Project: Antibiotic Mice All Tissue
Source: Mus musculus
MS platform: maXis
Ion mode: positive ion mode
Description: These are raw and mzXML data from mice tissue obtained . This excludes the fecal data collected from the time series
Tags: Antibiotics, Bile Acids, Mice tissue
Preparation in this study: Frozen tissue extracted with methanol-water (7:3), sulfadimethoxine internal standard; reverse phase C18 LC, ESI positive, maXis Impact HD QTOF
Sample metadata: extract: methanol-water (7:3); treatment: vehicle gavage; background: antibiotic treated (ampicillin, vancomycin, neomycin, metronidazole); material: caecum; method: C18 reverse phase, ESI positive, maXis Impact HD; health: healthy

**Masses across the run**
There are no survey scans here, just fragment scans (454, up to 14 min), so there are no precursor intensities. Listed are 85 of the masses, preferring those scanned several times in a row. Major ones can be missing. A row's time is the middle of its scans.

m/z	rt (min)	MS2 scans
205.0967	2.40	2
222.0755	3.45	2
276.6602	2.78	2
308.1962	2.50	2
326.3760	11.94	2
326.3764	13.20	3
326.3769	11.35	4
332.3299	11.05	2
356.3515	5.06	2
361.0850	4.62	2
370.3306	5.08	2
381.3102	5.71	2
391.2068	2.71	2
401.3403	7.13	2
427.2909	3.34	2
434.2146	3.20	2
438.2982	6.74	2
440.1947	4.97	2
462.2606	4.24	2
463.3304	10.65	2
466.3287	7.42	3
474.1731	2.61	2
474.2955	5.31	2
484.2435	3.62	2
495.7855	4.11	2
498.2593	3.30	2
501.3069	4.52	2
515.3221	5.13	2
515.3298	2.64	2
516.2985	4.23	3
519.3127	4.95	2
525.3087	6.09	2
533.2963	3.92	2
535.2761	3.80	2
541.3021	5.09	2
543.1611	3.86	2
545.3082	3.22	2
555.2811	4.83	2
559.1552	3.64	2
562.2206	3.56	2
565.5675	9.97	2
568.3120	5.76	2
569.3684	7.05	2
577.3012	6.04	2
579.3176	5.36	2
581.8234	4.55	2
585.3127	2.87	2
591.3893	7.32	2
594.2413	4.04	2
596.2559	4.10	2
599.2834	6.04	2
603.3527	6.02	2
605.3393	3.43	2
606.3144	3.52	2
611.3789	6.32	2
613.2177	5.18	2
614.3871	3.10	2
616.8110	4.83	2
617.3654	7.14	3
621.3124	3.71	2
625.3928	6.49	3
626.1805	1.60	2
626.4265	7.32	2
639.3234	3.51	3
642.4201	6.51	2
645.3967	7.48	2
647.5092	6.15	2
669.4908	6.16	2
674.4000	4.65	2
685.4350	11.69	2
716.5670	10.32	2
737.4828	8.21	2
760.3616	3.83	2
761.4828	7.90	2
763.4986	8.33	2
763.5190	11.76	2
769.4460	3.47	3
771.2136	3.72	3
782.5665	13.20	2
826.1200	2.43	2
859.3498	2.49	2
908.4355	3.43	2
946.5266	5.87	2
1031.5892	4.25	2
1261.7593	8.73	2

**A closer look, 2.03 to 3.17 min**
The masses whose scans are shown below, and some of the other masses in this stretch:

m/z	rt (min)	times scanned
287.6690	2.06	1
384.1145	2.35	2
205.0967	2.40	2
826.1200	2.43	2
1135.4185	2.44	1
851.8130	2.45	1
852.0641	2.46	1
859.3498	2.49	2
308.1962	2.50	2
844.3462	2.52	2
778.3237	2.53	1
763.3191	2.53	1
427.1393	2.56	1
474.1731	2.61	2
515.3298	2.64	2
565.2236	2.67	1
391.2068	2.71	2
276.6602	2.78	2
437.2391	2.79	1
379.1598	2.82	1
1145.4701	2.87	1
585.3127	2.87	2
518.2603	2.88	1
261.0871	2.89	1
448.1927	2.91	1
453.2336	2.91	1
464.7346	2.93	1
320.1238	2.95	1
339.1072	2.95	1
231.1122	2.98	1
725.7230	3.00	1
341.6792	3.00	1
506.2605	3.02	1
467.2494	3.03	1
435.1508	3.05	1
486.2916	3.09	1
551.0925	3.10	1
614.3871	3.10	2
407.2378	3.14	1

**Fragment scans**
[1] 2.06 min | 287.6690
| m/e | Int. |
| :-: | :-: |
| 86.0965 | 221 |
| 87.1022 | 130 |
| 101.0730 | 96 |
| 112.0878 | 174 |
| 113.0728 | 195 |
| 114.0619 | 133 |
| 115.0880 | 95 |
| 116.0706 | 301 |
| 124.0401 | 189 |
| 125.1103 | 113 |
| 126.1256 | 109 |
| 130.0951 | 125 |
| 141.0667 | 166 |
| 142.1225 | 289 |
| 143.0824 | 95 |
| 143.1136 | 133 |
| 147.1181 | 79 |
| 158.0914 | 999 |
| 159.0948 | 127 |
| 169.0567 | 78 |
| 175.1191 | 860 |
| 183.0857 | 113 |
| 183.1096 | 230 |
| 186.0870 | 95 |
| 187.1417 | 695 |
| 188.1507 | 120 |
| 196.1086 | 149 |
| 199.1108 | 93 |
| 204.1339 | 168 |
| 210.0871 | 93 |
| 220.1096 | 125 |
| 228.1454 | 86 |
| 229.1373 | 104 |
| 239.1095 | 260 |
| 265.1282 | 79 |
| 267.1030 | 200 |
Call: By mass alone: 86.0965 C5H12N+. Possible markers: 86.0965 (leucine or isoleucine immonium).

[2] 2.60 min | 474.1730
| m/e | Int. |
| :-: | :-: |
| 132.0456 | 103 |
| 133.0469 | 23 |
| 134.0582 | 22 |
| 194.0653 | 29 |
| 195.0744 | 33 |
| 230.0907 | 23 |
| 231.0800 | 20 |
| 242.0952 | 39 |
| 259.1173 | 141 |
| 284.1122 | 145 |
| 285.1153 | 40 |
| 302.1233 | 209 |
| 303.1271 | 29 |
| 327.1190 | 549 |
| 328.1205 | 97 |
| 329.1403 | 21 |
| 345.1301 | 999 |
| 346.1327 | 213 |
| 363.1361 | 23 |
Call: Likely Folinic acid, Nc1nc(=O)c2c([nH]1)NCC(CNc1ccc(C(=O)NC(CCC(=O)O)C(=O)O)cc1)N2C=O (C20H23N7O7, [M+H]+). Confidence 0.74. Class: Carboxylic acids and derivatives.
Peak assignments: 345.1301 = C15H17N6O4+
Chance of each structure for C20H23N7O7 [M+H]+: Folinic acid, Nc1nc(=O)c2c([nH]1)NCC(CNc1ccc(C(=O)NC(CCC(=O)O)C(=O)O)cc1)N2C=O, p=0.74; CN1C(=O)c2nc(N)nc(=O)n2CC1CNc1ccc(C(=O)NC(CCC(=O)O)C(=O)O)cc1, p=0.05; 10-Formyltetrahydrofolate, Nc1nc2c(c(=O)[nH]1)NC(CN(C=O)c1ccc(C(=O)NC(CCC(=O)O)C(=O)O)cc1)CN2, p=0.03; other, p=0.18

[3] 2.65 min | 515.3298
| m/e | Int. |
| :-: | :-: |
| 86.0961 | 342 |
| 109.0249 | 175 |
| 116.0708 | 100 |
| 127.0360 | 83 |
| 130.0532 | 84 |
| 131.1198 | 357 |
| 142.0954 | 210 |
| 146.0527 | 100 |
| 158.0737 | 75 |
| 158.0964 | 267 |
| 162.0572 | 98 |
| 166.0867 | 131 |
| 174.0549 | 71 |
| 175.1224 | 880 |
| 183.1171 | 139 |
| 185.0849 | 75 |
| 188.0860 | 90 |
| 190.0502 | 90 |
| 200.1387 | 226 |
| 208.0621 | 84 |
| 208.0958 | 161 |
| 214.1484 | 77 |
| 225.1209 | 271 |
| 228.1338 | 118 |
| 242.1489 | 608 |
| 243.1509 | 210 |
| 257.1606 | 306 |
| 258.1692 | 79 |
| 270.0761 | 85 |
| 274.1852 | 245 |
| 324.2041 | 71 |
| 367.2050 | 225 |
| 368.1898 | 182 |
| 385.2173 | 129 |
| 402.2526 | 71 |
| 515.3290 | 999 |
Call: By mass alone: 158.0964 C11H12N+, 116.0708 C5H10NO2+, 86.0961 C5H12N+. Possible markers: 86.0961 (leucine or isoleucine immonium).

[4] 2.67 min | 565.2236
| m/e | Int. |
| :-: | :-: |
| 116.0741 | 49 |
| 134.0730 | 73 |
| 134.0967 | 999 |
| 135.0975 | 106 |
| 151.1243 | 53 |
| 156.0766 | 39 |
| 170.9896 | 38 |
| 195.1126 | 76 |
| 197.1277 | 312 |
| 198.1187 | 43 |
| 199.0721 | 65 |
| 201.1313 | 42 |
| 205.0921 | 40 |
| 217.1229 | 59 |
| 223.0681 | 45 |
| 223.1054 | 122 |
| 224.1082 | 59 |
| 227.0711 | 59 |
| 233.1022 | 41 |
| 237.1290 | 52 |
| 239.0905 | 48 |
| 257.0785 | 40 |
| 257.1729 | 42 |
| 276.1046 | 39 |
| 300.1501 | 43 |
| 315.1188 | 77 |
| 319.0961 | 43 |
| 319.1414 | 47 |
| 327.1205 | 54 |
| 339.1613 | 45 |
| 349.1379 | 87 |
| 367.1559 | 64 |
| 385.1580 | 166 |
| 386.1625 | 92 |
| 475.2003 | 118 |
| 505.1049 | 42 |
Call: Precursor loses C6H12O6 to 385.1580. By mass alone: 134.0967 C9H12N+.

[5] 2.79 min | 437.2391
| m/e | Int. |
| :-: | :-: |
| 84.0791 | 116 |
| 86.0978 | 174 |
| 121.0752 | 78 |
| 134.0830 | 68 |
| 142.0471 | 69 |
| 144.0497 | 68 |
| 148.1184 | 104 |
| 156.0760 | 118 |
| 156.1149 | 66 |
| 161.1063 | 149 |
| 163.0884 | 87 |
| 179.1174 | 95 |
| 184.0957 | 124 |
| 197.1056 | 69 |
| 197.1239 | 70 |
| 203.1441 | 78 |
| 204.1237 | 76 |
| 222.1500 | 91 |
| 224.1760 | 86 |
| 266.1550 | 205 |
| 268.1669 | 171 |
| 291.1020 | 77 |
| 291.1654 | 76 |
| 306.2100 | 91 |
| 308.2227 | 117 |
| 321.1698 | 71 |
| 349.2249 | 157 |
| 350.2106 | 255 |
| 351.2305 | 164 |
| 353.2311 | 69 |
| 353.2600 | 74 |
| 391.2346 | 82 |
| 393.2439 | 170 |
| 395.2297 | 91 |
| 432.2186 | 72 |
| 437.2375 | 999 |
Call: Precursor loses C2H2O to 395.2297, CH2O2 to 391.2346.

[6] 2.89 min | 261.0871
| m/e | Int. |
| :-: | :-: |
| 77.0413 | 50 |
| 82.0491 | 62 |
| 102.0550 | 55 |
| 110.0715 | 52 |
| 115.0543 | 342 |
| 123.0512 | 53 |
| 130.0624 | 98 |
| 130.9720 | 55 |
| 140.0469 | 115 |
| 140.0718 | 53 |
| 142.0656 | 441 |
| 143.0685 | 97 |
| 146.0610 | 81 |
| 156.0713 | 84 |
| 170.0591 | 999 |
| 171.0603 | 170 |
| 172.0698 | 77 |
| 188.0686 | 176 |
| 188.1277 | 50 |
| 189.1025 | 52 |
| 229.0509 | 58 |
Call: [M+H]+ of C13H12N2O4; best candidate, uncertain: O=C(O)C1Cc2c([nH]c3ccccc23)C(C(=O)O)N1. Confidence 0.55.
Peak assignments: 102.0550 = C4H8NO2+; 115.0543 = C9H7+; 140.0469 = C7H8O3+•; 142.0656 = C10H8N+; 170.0591 = C11H8NO+ (loss of C2H5NO3); 189.1025 = C11H13N2O+ (loss of C2O3)
Chance of each structure for C13H12N2O4 [M+H]+: O=C(O)C1Cc2c([nH]c3ccccc23)C(C(=O)O)N1, p=0.55; other, p=0.45

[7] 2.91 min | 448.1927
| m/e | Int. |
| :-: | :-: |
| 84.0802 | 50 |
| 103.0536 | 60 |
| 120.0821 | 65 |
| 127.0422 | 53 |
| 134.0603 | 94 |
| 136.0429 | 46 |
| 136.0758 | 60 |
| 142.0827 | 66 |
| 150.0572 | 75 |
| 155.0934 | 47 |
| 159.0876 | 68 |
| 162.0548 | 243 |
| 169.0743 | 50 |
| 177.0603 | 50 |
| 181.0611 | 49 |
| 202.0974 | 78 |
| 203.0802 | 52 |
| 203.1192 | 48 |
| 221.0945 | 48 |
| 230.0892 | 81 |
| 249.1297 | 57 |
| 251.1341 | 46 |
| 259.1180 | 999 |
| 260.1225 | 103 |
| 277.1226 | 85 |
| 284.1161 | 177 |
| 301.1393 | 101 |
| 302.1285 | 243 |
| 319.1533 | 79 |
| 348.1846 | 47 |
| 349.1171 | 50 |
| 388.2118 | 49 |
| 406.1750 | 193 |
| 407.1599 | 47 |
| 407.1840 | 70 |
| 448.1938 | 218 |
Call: [M+H]+ of C19H25N7O6; best candidate, uncertain: NC1=NC2NCC(CNc3ccc(C(=O)NC(CCC(=O)O)C(=O)O)cc3)NC2C(=O)N1. Confidence 0.53. Class: Carboxylic acids and derivatives. This scan alone may not settle the call.
Peak assignments: 84.0802 = C5H10N+; 103.0536 = C8H7+; 134.0603 = C8H8NO+; 136.0758 = C8H10NO+; 159.0876 = C5H11N4O2+; 162.0548 = C9H8NO2+; 181.0611 = C8H9N2O3+; 202.0974 = C11H12N3O+; 203.0802 = C11H11N2O2+; 249.1297 = C7H17N6O4+; 251.1341 = C8H19N4O5+; 284.1161 = C16H16N2O3+•; 302.1285 = C17H14N6+•; 448.1938 = C19H26N7O6+ precursor
Chance of each structure for C19H25N7O6 [M+H]+: NC1=NC2NCC(CNc3ccc(C(=O)NC(CCC(=O)O)C(=O)O)cc3)NC2C(=O)N1, p=0.53; other, p=0.47

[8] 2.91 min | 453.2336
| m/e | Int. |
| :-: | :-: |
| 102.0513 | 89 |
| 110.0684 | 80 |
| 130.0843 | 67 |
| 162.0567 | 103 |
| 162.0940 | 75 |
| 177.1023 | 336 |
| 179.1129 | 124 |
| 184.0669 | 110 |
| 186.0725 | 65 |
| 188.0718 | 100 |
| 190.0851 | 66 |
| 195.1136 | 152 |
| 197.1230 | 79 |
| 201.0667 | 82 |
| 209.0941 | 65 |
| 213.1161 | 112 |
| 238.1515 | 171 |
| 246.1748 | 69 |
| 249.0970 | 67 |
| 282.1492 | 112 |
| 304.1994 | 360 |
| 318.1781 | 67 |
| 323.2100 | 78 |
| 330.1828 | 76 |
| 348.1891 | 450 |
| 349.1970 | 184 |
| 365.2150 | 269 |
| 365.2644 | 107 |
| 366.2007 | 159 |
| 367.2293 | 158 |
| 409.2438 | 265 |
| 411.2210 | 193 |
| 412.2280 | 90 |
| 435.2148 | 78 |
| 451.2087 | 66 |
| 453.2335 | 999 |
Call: Precursor loses C2H2O to 411.2210, CO2 to 409.2438.

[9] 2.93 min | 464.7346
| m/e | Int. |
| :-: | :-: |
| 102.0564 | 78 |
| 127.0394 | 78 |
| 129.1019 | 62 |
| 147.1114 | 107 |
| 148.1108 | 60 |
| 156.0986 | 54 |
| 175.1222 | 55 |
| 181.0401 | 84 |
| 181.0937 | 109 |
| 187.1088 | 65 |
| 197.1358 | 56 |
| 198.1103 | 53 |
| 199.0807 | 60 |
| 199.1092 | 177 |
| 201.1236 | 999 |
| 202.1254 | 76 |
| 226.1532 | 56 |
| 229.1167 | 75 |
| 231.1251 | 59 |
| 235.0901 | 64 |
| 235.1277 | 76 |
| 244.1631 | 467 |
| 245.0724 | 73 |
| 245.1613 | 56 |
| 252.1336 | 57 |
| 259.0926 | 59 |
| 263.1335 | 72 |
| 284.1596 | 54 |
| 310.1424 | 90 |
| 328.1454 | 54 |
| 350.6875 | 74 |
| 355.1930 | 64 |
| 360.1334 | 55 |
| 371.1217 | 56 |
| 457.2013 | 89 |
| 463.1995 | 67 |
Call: By mass alone: 147.1114 C6H15N2O2+, 127.0394 C6H7O3+.

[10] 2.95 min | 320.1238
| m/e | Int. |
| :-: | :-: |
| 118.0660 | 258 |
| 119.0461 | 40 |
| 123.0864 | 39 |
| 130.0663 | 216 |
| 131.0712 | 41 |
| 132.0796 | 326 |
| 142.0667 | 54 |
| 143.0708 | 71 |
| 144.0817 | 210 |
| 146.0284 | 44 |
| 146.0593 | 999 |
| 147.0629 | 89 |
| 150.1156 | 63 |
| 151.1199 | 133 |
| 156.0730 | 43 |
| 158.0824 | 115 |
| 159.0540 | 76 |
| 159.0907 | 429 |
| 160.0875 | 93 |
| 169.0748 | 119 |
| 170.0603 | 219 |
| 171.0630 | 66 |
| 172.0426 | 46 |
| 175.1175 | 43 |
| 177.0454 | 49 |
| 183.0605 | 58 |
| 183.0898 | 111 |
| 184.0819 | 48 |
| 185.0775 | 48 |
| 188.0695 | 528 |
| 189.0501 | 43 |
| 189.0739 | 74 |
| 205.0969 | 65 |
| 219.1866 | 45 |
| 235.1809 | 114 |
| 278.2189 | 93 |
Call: Tentatively O=C(CCC(=O)NC(Cc1c[nH]c2ccccc12)C(=O)O)NO or a related isomer (C15H17N3O5, [M+H]+). Confidence 0.51. Class: Carboxylic acids and derivatives.
Peak assignments: 118.0660 = C8H8N+; 132.0796 = C9H10N+; 143.0708 = C7H11O3+; 144.0817 = C10H10N+; 146.0593 = C9H8NO+; 158.0824 = C10H10N2+•; 159.0540 = C9H7N2O+; 159.0907 = C10H11N2+; 160.0875 = C9H10N3+; 169.0748 = C11H9N2+; 170.0603 = C11H8NO+; 183.0898 = C9H13NO3+•; 188.0695 = C11H10NO2+; 189.0501 = C6H9N2O5+; 205.0969 = C11H13N2O2+

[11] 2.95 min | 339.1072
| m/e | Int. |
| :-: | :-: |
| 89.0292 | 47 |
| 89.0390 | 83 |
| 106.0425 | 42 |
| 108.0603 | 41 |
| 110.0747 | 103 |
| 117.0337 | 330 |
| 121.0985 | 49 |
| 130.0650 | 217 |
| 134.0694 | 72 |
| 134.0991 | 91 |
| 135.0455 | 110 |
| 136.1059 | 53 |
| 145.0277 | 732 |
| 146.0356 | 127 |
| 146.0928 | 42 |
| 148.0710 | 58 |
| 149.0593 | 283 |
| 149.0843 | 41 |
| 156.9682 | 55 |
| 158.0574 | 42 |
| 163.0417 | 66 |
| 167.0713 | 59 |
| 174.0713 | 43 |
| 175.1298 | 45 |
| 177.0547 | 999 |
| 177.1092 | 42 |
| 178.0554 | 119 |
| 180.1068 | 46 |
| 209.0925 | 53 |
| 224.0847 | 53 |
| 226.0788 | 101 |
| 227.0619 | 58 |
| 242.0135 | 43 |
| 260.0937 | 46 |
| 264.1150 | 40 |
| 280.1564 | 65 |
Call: Likely formula C16H18O8 ([M+H]+, ion C16H19O8+). Confidence 0.78. Class: Cinnamic acids and derivatives.
Peak assignments: 89.0390 = C7H5+; 117.0337 = C8H5O+; 145.0277 = C9H5O2+; 146.0356 = C9H6O2+•; 149.0593 = C9H9O2+; 177.0547 = C10H9O3+

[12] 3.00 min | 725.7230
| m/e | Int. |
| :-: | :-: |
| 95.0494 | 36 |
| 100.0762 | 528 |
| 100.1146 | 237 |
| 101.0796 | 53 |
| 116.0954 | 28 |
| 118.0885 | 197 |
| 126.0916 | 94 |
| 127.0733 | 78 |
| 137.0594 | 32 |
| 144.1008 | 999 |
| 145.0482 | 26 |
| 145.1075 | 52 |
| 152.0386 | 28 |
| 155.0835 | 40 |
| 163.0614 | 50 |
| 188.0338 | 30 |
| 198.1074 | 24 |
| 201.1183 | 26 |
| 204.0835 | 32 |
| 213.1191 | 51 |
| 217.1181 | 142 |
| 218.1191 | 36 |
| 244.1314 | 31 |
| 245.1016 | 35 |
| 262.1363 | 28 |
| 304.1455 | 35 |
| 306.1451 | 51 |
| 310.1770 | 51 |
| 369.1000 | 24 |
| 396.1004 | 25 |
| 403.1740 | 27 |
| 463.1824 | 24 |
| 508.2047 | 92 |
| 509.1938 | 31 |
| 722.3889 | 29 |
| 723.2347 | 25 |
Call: By mass alone: 145.1075 C5H13N4O+, 126.0916 C7H12NO+, 100.0762 C5H10NO+.

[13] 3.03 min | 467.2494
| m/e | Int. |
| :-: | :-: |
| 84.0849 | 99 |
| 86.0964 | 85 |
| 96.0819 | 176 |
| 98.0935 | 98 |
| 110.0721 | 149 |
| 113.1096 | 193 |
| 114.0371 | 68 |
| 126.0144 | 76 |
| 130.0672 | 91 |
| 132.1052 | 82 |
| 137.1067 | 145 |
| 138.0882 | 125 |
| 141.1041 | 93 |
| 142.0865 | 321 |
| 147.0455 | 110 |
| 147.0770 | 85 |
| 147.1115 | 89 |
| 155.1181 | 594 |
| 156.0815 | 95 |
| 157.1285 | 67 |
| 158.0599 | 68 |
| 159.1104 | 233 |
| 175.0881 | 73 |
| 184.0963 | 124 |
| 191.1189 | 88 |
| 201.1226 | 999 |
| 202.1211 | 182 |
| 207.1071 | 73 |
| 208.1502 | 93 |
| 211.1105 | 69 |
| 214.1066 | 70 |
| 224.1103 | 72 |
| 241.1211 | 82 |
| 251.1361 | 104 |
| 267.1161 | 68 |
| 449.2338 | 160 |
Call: By mass alone: 156.0815 C11H10N+, 155.1181 C8H15N2O+, 147.1115 C6H15N2O2+, 137.1067 C8H13N2+, 86.0964 C5H12N+.

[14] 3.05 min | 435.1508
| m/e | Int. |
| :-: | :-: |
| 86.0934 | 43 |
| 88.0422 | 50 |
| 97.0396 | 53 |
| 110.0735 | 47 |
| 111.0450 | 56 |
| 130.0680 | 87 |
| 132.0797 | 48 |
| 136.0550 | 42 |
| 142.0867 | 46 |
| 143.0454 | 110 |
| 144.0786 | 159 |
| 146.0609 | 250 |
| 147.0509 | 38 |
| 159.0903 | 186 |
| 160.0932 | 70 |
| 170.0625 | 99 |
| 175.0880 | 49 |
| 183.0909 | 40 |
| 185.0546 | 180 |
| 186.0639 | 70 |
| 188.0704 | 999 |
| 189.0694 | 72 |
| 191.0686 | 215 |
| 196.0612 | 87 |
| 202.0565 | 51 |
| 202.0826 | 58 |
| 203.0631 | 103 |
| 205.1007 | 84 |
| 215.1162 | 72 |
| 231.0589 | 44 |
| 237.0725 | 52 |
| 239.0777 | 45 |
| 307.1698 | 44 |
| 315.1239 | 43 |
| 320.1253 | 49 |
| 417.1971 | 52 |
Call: Ion formula probably C19H23N4O8+. Confidence 0.58.
Peak assignments: 97.0396 = C4H5N2O+; 111.0450 = C6H7O2+; 132.0797 = C9H10N+; 142.0867 = C7H12NO2+; 143.0454 = C5H7N2O3+; 146.0609 = C9H8NO+; 159.0903 = C10H11N2+; 183.0909 = C12H11N2+; 185.0546 = C7H9N2O4+; 188.0704 = C11H10NO2+; 189.0694 = C15H9+; 196.0612 = C9H10NO4+; 202.0565 = C4H12NO8+; 202.0826 = C7H12N3O4+; 205.1007 = C16H13+; 215.1162 = C13H15N2O+; 231.0589 = C8H11N2O6+; 237.0725 = C7H13N2O7+; 239.0777 = C9H11N4O4+
Chance of each structure for C19H22N4O8 [M+H]+: NC(CC(=O)O)C(=O)NC(CC(=O)O)C(=O)NC(Cc1c[nH]c2ccccc12)C(=O)O, p=0.39; other, p=0.61

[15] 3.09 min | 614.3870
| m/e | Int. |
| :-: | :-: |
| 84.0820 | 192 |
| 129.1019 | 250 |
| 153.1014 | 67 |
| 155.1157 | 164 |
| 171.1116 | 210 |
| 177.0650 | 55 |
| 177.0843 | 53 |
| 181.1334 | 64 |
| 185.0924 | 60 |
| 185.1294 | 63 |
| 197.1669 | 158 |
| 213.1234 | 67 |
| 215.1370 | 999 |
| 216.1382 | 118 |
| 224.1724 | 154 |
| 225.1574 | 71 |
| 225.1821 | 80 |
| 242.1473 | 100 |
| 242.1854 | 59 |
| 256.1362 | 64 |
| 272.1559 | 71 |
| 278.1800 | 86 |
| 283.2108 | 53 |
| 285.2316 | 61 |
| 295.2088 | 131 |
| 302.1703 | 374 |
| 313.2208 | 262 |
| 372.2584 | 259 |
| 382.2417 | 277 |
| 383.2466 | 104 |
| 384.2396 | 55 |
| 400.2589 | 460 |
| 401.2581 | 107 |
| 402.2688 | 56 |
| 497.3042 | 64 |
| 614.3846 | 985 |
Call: Ion formula probably C28H52N7O8+. Confidence 0.69.
Peak assignments: 129.1019 = C6H13N2O+; 153.1014 = C8H13N2O+; 171.1116 = C8H15N2O2+; 177.0650 = C9H9N2O2+; 181.1334 = C10H17N2O+; 185.0924 = C8H13N2O3+; 185.1294 = C9H17N2O2+; 213.1234 = C10H17N2O3+; 224.1724 = C7H22N5O3+; 225.1821 = C10H21N6+; 242.1473 = C9H18N6O2+•; 242.1854 = C12H24N3O2+; 272.1559 = C7H22N5O6+; 278.1800 = C10H24N5O4+; 285.2316 = C19H29N2+; 384.2396 = C20H34NO6+; 401.2581 = C15H37N4O8+; 497.3042 = C23H41N6O6+; 614.3846 = C28H52N7O8+ precursor

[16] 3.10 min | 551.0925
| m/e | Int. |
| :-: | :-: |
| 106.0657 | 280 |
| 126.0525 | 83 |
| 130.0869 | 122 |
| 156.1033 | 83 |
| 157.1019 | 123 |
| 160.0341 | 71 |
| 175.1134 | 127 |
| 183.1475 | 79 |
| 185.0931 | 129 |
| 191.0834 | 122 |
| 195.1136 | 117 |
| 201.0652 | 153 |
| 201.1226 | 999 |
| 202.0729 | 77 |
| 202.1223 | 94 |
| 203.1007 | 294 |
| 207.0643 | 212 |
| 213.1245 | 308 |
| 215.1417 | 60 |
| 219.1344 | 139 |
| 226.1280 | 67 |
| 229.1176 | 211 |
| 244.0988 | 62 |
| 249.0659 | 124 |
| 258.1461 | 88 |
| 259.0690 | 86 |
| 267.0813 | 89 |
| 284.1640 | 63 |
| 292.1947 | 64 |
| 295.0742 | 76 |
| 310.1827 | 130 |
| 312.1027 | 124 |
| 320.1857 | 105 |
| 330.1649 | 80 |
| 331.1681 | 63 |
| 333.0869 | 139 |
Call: By mass alone: 157.1019 C12H13+, 130.0869 C6H12NO2+, 106.0657 C7H8N+.

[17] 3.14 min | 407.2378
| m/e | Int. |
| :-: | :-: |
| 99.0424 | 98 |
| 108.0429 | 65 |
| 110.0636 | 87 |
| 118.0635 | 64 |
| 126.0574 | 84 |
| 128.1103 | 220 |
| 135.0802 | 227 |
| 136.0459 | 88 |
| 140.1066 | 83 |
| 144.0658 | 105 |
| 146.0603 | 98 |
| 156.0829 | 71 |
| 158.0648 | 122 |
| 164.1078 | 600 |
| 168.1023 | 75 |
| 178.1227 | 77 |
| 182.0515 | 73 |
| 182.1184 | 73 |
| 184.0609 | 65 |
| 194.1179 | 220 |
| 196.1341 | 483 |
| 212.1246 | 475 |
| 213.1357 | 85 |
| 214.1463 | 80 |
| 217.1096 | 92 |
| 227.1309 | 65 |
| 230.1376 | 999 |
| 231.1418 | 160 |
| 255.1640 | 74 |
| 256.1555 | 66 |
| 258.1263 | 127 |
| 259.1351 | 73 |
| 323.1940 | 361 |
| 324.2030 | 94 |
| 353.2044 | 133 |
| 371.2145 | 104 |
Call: Precursor loses 2 H2O to 371.2145, 3 H2O to 353.2044. By mass alone: 164.1078 C10H14NO+, 144.0658 C6H10NO3+.

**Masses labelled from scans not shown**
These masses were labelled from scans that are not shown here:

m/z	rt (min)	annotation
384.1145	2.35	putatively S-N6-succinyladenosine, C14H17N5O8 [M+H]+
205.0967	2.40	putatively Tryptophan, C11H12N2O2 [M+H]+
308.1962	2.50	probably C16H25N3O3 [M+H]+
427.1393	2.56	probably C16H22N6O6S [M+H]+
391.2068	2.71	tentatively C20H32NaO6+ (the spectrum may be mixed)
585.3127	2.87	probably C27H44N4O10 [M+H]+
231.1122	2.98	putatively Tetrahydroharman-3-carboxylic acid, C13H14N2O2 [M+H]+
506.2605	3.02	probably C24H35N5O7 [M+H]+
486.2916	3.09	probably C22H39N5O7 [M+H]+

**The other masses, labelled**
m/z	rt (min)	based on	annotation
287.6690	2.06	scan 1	unknown
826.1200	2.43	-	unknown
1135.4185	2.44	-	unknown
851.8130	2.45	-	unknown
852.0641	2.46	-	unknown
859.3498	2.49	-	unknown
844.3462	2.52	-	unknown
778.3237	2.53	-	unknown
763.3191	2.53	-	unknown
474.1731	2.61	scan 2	likely Folinic acid, C20H23N7O7 [M+H]+
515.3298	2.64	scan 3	unknown
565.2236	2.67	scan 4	unknown
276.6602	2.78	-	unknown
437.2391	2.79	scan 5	unknown
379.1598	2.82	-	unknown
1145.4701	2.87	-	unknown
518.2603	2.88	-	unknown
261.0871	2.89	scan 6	tentatively O=C(O)C1Cc2c([nH]c3ccccc23)C(C(=O)O)N1, C13H12N2O4 [M+H]+
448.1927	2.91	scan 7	tentatively NC1=NC2NCC(CNc3ccc(C(=O)NC(CCC(=O)O)C(=O)O)cc3)NC2C(=O)N1, C19H25N7O6 [M+H]+
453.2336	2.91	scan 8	unknown
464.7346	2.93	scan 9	unknown
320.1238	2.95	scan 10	tentatively O=C(CCC(=O)NC(Cc1c[nH]c2ccccc12)C(=O)O)NO or an isomer, C15H17N3O5 [M+H]+
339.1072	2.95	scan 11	probably C16H18O8 [M+H]+
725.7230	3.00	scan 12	unknown
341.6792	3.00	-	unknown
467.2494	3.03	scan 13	unknown
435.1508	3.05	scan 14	tentatively C19H23N4O8+
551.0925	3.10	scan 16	unknown
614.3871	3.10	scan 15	tentatively C28H52N7O8+
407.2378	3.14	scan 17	unknown